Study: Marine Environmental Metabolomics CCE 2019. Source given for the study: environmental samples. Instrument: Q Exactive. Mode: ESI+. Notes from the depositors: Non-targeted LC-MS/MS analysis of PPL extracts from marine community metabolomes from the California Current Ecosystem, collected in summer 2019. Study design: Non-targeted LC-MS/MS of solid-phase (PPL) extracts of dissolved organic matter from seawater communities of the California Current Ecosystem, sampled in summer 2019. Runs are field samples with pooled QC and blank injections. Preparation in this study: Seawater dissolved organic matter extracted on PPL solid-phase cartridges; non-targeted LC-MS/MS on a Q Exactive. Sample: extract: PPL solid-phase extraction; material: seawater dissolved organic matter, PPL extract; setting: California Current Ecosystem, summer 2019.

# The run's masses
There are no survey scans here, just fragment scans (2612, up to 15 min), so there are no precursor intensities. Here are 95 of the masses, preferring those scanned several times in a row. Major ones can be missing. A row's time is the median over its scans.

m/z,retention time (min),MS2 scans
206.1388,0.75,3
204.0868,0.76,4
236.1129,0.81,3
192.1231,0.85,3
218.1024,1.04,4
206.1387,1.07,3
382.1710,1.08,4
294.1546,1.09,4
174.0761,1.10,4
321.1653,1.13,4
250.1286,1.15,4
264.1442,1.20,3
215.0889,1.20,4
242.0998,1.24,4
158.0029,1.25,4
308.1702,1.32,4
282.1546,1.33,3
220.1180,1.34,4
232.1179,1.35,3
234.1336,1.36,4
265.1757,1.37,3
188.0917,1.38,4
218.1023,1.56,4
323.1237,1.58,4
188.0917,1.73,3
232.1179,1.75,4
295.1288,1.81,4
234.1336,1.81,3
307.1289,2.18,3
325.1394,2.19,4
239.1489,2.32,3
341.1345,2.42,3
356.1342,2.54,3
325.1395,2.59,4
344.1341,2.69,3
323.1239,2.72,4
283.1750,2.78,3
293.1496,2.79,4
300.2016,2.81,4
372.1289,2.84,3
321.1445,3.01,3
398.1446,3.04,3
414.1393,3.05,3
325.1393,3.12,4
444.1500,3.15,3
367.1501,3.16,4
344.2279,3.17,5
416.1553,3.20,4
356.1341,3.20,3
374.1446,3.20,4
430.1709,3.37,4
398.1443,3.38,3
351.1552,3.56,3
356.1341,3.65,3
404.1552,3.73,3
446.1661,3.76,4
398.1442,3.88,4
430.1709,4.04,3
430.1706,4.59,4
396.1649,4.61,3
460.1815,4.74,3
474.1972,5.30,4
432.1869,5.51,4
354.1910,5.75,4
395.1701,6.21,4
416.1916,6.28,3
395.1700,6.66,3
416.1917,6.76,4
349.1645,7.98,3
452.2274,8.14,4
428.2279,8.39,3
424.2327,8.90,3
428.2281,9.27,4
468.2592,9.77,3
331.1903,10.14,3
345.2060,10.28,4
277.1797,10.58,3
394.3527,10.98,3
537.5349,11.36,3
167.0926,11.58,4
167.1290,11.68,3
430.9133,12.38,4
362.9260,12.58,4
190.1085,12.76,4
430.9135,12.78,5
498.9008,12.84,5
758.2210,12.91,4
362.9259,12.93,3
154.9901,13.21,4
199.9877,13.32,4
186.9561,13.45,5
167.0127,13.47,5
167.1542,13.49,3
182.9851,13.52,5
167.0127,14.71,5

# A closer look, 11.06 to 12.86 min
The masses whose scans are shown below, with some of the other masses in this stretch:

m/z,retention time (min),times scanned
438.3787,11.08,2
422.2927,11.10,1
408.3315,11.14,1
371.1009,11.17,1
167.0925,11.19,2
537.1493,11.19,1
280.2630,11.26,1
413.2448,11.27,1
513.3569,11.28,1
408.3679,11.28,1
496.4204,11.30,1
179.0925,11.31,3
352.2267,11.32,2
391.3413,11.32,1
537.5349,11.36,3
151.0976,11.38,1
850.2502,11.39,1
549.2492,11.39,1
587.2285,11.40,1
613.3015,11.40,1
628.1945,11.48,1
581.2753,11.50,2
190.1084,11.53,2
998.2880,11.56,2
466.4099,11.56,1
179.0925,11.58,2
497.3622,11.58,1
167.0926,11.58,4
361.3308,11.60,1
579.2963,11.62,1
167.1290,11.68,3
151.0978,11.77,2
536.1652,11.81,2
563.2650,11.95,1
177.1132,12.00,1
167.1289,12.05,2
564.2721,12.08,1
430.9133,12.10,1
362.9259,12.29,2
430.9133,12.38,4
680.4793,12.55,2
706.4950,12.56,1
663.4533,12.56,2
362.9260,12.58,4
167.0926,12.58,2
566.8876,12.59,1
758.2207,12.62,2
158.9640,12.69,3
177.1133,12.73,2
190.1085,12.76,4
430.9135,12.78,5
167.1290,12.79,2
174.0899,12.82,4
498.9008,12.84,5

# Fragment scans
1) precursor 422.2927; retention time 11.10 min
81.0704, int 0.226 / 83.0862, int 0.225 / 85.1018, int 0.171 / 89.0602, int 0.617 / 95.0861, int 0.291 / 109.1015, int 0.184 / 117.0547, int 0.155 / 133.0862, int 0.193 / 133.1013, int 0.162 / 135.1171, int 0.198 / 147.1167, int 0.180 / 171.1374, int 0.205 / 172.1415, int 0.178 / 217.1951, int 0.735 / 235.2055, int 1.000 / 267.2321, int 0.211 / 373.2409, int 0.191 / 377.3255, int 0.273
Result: C21H44NO5S+; most likely C21H40O5S as [M+NH4]+. No structure assigned.
Peak formulas, by exact mass: m/z 373.2409 C20H37O4S+; m/z 267.2321 C17H31O2+; m/z 217.1951 C16H25+; m/z 147.1167 C11H15+; m/z 135.1171 C10H15+; m/z 133.1013 C10H13+; m/z 117.0547 C5H9O3+; m/z 109.1015 C8H13+; m/z 95.0861 C7H11+; m/z 85.1018 C6H13+; m/z 83.0862 C6H11+; m/z 81.0704 C6H9+

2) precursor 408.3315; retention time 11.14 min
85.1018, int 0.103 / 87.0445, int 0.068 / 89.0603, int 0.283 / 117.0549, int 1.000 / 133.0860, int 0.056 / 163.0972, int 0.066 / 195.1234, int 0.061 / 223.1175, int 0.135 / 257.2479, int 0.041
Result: [M+NH4]+ of C21H42O6; probably methyl 2-[2-[2-(2-dodecoxyethoxy)ethoxy]ethoxy]acetate, CCCCCCCCCCCCOCCOCCOCCOCC(=O)OC or a near isomer. Likely class: Carboxylic acids and derivatives.
Peak formulas, by exact mass: m/z 257.2479 C16H33O2+; m/z 223.1175 C9H19O6+; m/z 195.1234 C8H19O5+; m/z 163.0972 C7H15O4+; m/z 117.0549 C5H9O3+; m/z 87.0445 C4H7O2+; m/z 85.1018 C6H13+

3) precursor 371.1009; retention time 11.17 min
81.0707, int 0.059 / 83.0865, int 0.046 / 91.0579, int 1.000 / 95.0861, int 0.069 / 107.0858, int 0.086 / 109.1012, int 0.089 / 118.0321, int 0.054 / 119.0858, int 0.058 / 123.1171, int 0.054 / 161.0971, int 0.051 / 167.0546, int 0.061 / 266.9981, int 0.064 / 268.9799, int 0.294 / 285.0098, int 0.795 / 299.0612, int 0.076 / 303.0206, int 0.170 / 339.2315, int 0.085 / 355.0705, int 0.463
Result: Fragments with one fitting formula: 123.1171 C9H15+, 119.0858 C9H11+, 109.1012 C8H13+, 107.0858 C8H11+, 95.0861 C7H11+, 81.0707 C6H9+. No formula scored well. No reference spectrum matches.

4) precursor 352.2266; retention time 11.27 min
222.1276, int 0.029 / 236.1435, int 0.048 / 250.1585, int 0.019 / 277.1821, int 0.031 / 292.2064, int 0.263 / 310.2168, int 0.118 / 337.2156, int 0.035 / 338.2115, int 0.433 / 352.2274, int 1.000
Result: C23H30NO2+; most likely C23H29NO2 as [M+H]+. No structure assigned.
Peak formulas, by exact mass: m/z 352.2274 C23H30NO2+ (precursor); m/z 338.2115 C22H28NO2+ (loss of CH2); m/z 310.2168 C21H28NO+ (loss of C2H2O); m/z 292.2064 C21H26N+ (loss of C2H4O2); m/z 236.1435 C17H18N+; m/z 222.1276 C16H16N+

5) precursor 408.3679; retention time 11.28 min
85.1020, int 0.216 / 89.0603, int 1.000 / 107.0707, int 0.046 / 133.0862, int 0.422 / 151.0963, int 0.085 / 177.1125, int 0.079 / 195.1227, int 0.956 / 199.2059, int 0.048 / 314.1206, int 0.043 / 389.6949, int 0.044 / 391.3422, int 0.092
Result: Tentatively 2-[2-[2-(2-tetradecoxyethoxy)ethoxy]ethoxy]ethanol, CCCCCCCCCCCCCCOCCOCCOCCOCCO or a related isomer (C22H46O5, [M+NH4]+). Likely class: Organooxygen compounds.
Peak formulas, by exact mass: m/z 391.3422 C22H47O5+ (loss of NH3); m/z 199.2059 C13H27O+; m/z 195.1227 C8H19O5+; m/z 151.0963 C6H15O4+; m/z 107.0707 C4H11O3+; m/z 85.1020 C6H13+

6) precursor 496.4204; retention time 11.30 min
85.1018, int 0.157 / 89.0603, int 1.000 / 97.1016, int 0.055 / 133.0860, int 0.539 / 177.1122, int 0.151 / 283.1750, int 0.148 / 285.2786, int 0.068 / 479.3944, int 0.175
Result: Tentatively 3,6,9,12,15,18-Hexaoxadotriacontan-1-ol, CCCCCCCCCCCCCCOCCOCCOCCOCCOCCOCCO or a related isomer (C26H54O7, [M+NH4]+). Likely class: Organooxygen compounds.
Peak formulas, by exact mass: m/z 479.3944 C26H55O7+ (loss of NH3); m/z 283.1750 C12H27O7+; m/z 97.1016 C7H13+; m/z 85.1018 C6H13+

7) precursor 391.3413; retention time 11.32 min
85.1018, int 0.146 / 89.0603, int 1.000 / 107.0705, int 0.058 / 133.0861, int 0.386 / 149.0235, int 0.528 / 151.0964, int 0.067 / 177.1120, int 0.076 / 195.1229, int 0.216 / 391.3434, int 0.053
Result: Elutes with scan 5, and the two masses fit one molecule, C22H46O5, as [M+NH4]+ there and [M+H]+ here. [M+H]+ of C22H46O5; probably 2-[2-[2-(2-tetradecoxyethoxy)ethoxy]ethoxy]ethanol, CCCCCCCCCCCCCCOCCOCCOCCOCCO or a near isomer.
Peak formulas, by exact mass: m/z 391.3434 C22H47O5+ (precursor); m/z 195.1229 C8H19O5+; m/z 151.0964 C6H15O4+; m/z 107.0705 C4H11O3+; m/z 85.1018 C6H13+

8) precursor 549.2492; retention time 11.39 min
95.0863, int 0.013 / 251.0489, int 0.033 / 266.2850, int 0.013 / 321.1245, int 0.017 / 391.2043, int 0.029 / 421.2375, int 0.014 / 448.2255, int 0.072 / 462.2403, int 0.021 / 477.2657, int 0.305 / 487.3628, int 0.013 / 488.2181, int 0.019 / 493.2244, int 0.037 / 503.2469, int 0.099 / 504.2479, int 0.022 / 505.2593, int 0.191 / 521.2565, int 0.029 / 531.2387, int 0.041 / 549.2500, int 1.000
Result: Tentatively C=Cc1c(C)c2cc3nc4c5c6nc(cc7[nH]c(cc1[nH]2)c(C)c7CC)C(C)=C6C(=O)OC5(O)C(=O)CCC4C3C or a related isomer (C33H32N4O4, [M+H]+). Likely class: Tetrapyrroles and derivatives.
Structure candidates for C33H32N4O4 [M+H]+, most likely first: C=Cc1c(C)c2cc3nc4c5c6nc(cc7[nH]c(cc1[nH]2)c(C)c7CC)C(C)=C6C(=O)OC5(O)C(=O)CCC4C3C (0.35); C=CC1=C(C)c2cc3[nH]c(c4c5[nH]c(cc6nc(cc1n2)C(C)=C6CC)c(C)c5C(=O)OC4=O)C(CCC=O)C3C (in silico) (0.04); something else (0.61)
Peak formulas, by exact mass: m/z 549.2500 C33H33N4O4+ (precursor); m/z 531.2387 C33H31N4O3+ (loss of H2O); m/z 521.2565 C32H33N4O3+ (loss of CO); m/z 503.2469 C32H31N4O2+ (loss of CH2O2); m/z 493.2244 C30H29N4O3+ (loss of C3H4O); m/z 477.2657 C31H33N4O+ (loss of C2O3); m/z 391.2043 C24H27N2O3+; m/z 321.1245 C19H17N2O3+; m/z 95.0863 C7H11+

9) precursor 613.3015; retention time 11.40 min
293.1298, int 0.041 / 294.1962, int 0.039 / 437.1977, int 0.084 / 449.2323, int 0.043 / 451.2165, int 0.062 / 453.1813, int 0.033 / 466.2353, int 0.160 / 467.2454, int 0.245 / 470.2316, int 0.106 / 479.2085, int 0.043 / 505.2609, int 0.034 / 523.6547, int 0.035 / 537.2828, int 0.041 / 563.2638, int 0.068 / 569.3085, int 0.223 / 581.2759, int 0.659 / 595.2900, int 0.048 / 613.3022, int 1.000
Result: C35H41N4O6+; most likely C35H40N4O6 as [M+H]+. No structure assigned.
Structure candidates for C35H40N4O6 [M+H]+, most likely first: COC(C)c1c(C)c2cc3[nH]c(cc4nc(cc5nc(cc1[nH]2)C(C)=C5CCC(=O)O)C(CCC(=O)O)=C4C)c(C)c3C(C)O (0.28); COC(C)c1c(C)c2cc3nc(cc4nc(cc5[nH]c(cc1[nH]2)c(C)c5C(C)O)C(C)=C4CCC(=O)O)C(CCC(=O)O)=C3C (0.11); COC(C)C1=C(C)c2cc3nc(cc4[nH]c(cc5[nH]c(cc1n2)c(C)c5C(C)O)c(C)c4CCC(=O)O)C(CCC(=O)O)=C3C (0.10); COC(C)C1=C(C)c2cc3[nH]c(cc4nc(cc5[nH]c(cc1n2)c(C)c5CCC(=O)O)C(CCC(=O)O)=C4C)c(C)c3C(C)O (0.06); COC(C)c1c(C)c2cc3nc(cc4[nH]c(cc5nc(cc1[nH]2)C(C)=C5CCC(=O)O)c(CCC(=O)O)c4C)C(C)=C3C(C)O (0.04); something else (0.41)
Peak formulas, by exact mass: m/z 613.3022 C35H41N4O6+ (precursor); m/z 581.2759 C34H37N4O5+ (loss of CH4O); m/z 479.2085 C29H27N4O3+; m/z 470.2316 C25H32N3O6+; m/z 467.2454 C29H31N4O2+; m/z 466.2353 C26H32N3O5+; m/z 453.1813 C28H25N2O4+; m/z 294.1962 C19H24N3+; m/z 293.1298 C18H17N2O2+

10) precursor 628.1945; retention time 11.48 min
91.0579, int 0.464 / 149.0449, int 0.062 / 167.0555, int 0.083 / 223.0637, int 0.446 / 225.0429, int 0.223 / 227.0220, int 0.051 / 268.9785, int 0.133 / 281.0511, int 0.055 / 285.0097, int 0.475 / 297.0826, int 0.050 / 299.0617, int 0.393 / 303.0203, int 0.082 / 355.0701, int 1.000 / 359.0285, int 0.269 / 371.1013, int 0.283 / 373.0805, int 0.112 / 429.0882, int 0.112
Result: Reads as siloxane background ion.

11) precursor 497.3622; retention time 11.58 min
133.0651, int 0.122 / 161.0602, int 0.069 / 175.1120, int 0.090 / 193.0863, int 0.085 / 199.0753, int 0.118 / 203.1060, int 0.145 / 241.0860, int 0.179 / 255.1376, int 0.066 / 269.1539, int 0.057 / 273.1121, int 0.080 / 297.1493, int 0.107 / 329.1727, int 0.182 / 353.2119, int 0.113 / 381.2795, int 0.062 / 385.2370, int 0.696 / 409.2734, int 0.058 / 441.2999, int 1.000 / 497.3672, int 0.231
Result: Best ion formula, uncertain: C32H49O4+.
Peak formulas, by exact mass: m/z 497.3672 C32H49O4+ (precursor); m/z 441.2999 C28H41O4+ (loss of C4H8); m/z 409.2734 C27H37O3+ (loss of C5H12O); m/z 381.2795 C26H37O2+; m/z 353.2119 C23H29O3+; m/z 297.1493 C19H21O3+; m/z 273.1121 C16H17O4+; m/z 269.1539 C18H21O2+; m/z 241.0860 C15H13O3+; m/z 199.0753 C13H11O2+; m/z 193.0863 C11H13O3+; m/z 175.1120 C12H15O+; m/z 161.0602 C10H9O2+; m/z 133.0651 C9H9O+

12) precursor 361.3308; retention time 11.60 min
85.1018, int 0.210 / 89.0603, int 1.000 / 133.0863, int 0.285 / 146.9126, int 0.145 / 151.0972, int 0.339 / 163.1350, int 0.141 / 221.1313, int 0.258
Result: [M+H]+ of C21H44O4; probably 2-[2-(2-pentadecoxyethoxy)ethoxy]ethanol, CCCCCCCCCCCCCCCOCCOCCOCCO or a near isomer. Likely class: Organooxygen compounds.
Peak formulas, by exact mass: m/z 151.0972 C6H15O4+; m/z 85.1018 C6H13+

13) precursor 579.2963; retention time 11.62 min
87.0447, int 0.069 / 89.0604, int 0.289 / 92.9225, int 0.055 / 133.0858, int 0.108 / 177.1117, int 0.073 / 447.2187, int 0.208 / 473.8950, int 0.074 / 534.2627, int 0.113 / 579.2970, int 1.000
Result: Fragments with one fitting formula: 89.0604 C4H9O2+, 87.0447 C4H7O2+. No formula scored well. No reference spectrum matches.

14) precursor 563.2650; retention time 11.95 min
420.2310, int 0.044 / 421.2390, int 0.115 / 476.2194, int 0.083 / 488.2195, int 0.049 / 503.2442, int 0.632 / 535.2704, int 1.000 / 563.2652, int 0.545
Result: Best ion formula, uncertain: C34H35N4O4+.
Structure candidates for C34H34N4O4 [M+H]+, most likely first: C=CC1=C(C)c2cc3[nH]c(cc4nc(cc5[nH]c(cc1n2)c(C)c5CCC(=O)O)C(CCOC=O)=C4C)c(C)c3C=C (0.20); something else (0.80)
Peak formulas, by exact mass: m/z 563.2652 C34H35N4O4+ (precursor); m/z 535.2704 C33H35N4O3+ (loss of CO); m/z 503.2442 C32H31N4O2+ (loss of C2H4O2)

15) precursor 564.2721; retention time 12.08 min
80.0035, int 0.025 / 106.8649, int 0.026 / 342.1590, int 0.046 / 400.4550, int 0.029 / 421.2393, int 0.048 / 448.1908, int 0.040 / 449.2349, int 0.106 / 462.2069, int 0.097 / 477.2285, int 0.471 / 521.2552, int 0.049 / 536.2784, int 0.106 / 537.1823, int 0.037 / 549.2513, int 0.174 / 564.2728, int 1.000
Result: Precursor loses CO to 536.2784. Ranked ion formulas (unconfirmed): C29H43NO8P+ 0.32. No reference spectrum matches.

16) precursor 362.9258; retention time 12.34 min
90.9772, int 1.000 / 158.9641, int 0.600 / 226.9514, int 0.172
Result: Reads as salt cluster ion.

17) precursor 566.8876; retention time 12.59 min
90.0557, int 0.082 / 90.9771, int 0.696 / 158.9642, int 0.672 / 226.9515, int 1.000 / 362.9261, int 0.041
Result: Reads as salt cluster ion.

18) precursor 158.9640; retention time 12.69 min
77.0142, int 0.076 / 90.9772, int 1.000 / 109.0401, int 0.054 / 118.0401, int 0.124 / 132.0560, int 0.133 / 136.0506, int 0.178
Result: No formula scored well. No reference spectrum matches.

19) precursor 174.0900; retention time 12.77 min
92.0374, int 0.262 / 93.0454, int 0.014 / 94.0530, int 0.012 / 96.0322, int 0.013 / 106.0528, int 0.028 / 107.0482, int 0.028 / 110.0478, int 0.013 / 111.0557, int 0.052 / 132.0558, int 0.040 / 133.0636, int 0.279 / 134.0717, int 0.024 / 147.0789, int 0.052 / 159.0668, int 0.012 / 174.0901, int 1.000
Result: Precursor loses HCN to 147.0789. Fragments with one fitting formula: 134.0717 C7H8N3+, 132.0558 C7H6N3+. No formula scored well. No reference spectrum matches.

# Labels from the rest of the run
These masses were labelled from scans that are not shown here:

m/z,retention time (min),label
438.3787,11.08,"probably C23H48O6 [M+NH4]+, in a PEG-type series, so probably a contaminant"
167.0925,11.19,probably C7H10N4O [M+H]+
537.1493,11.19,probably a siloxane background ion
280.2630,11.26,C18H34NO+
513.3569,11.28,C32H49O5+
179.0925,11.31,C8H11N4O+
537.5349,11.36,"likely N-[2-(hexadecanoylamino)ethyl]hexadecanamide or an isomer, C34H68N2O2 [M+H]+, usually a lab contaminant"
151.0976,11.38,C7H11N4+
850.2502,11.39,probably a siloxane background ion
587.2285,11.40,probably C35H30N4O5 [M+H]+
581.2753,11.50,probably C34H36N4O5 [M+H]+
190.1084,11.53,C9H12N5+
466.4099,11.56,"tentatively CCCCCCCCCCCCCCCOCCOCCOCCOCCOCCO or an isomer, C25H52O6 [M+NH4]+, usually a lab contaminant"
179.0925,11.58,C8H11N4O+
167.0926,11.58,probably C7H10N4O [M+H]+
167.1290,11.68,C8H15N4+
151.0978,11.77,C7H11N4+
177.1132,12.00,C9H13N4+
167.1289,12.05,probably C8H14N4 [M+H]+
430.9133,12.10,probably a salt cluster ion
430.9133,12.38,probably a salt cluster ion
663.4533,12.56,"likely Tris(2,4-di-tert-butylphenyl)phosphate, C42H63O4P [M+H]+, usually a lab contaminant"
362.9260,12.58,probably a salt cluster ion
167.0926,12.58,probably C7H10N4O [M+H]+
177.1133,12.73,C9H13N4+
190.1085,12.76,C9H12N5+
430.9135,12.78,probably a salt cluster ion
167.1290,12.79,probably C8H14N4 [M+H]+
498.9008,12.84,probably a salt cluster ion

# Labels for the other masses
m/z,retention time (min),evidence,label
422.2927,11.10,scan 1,probably C21H40O5S [M+NH4]+
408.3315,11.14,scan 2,"likely methyl 2-[2-[2-(2-dodecoxyethoxy)ethoxy]ethoxy]acetate or an isomer, C21H42O6 [M+NH4]+, usually a lab contaminant"
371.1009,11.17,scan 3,unknown
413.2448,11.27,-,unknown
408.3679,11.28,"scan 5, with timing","probably [M+NH4]+ of the molecule that gives 391.3413 (C22H46O5), usually a lab contaminant"
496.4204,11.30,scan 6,"tentatively 3,6,9,12,15,18-Hexaoxadotriacontan-1-ol or an isomer, C26H54O7 [M+NH4]+, usually a lab contaminant"
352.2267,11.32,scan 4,probably C23H29NO2 [M+H]+
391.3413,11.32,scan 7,"likely 2-[2-[2-(2-tetradecoxyethoxy)ethoxy]ethoxy]ethanol or an isomer, C22H46O5 [M+H]+, usually a lab contaminant"
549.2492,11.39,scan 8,"tentatively C=Cc1c(C)c2cc3nc4c5c6nc(cc7[nH]c(cc1[nH]2)c(C)c7CC)C(C)=C6C(=O)OC5(O)C(=O)CCC4C3C or an isomer, C33H32N4O4 [M+H]+"
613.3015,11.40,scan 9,probably C35H40N4O6 [M+H]+
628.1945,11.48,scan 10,probably a siloxane background ion
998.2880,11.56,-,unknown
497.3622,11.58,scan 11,tentatively C32H49O4+
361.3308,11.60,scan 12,"likely 2-[2-(2-pentadecoxyethoxy)ethoxy]ethanol or an isomer, C21H44O4 [M+H]+, usually a lab contaminant"
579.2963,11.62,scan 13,unknown
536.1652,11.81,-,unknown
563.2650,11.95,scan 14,tentatively C34H35N4O4+
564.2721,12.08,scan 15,unknown
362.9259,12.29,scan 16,probably a salt cluster ion
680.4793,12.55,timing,"probably [M+NH4]+ of the molecule that gives 663.4533 (likely Tris(2,4-di-tert-butylphenyl)phosphate), usually a lab contaminant"
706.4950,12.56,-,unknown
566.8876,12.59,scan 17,probably a salt cluster ion
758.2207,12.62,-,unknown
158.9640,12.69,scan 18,unknown
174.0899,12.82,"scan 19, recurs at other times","unknown (perhaps background, or a peak's tail)"

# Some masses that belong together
- At 11.32 min, 2 masses probably come from one molecule, likely 2-[2-[2-(2-tetradecoxyethoxy)ethoxy]ethoxy]ethanol or an isomer (C22H46O5), usually a lab contaminant: 391.3413 [M+H]+ and 408.3679 [M+NH4]+.
- At 12.56 min, 2 masses probably come from one molecule, likely Tris(2,4-di-tert-butylphenyl)phosphate (C42H63O4P), usually a lab contaminant: 663.4533 [M+H]+ and 680.4793 [M+NH4]+.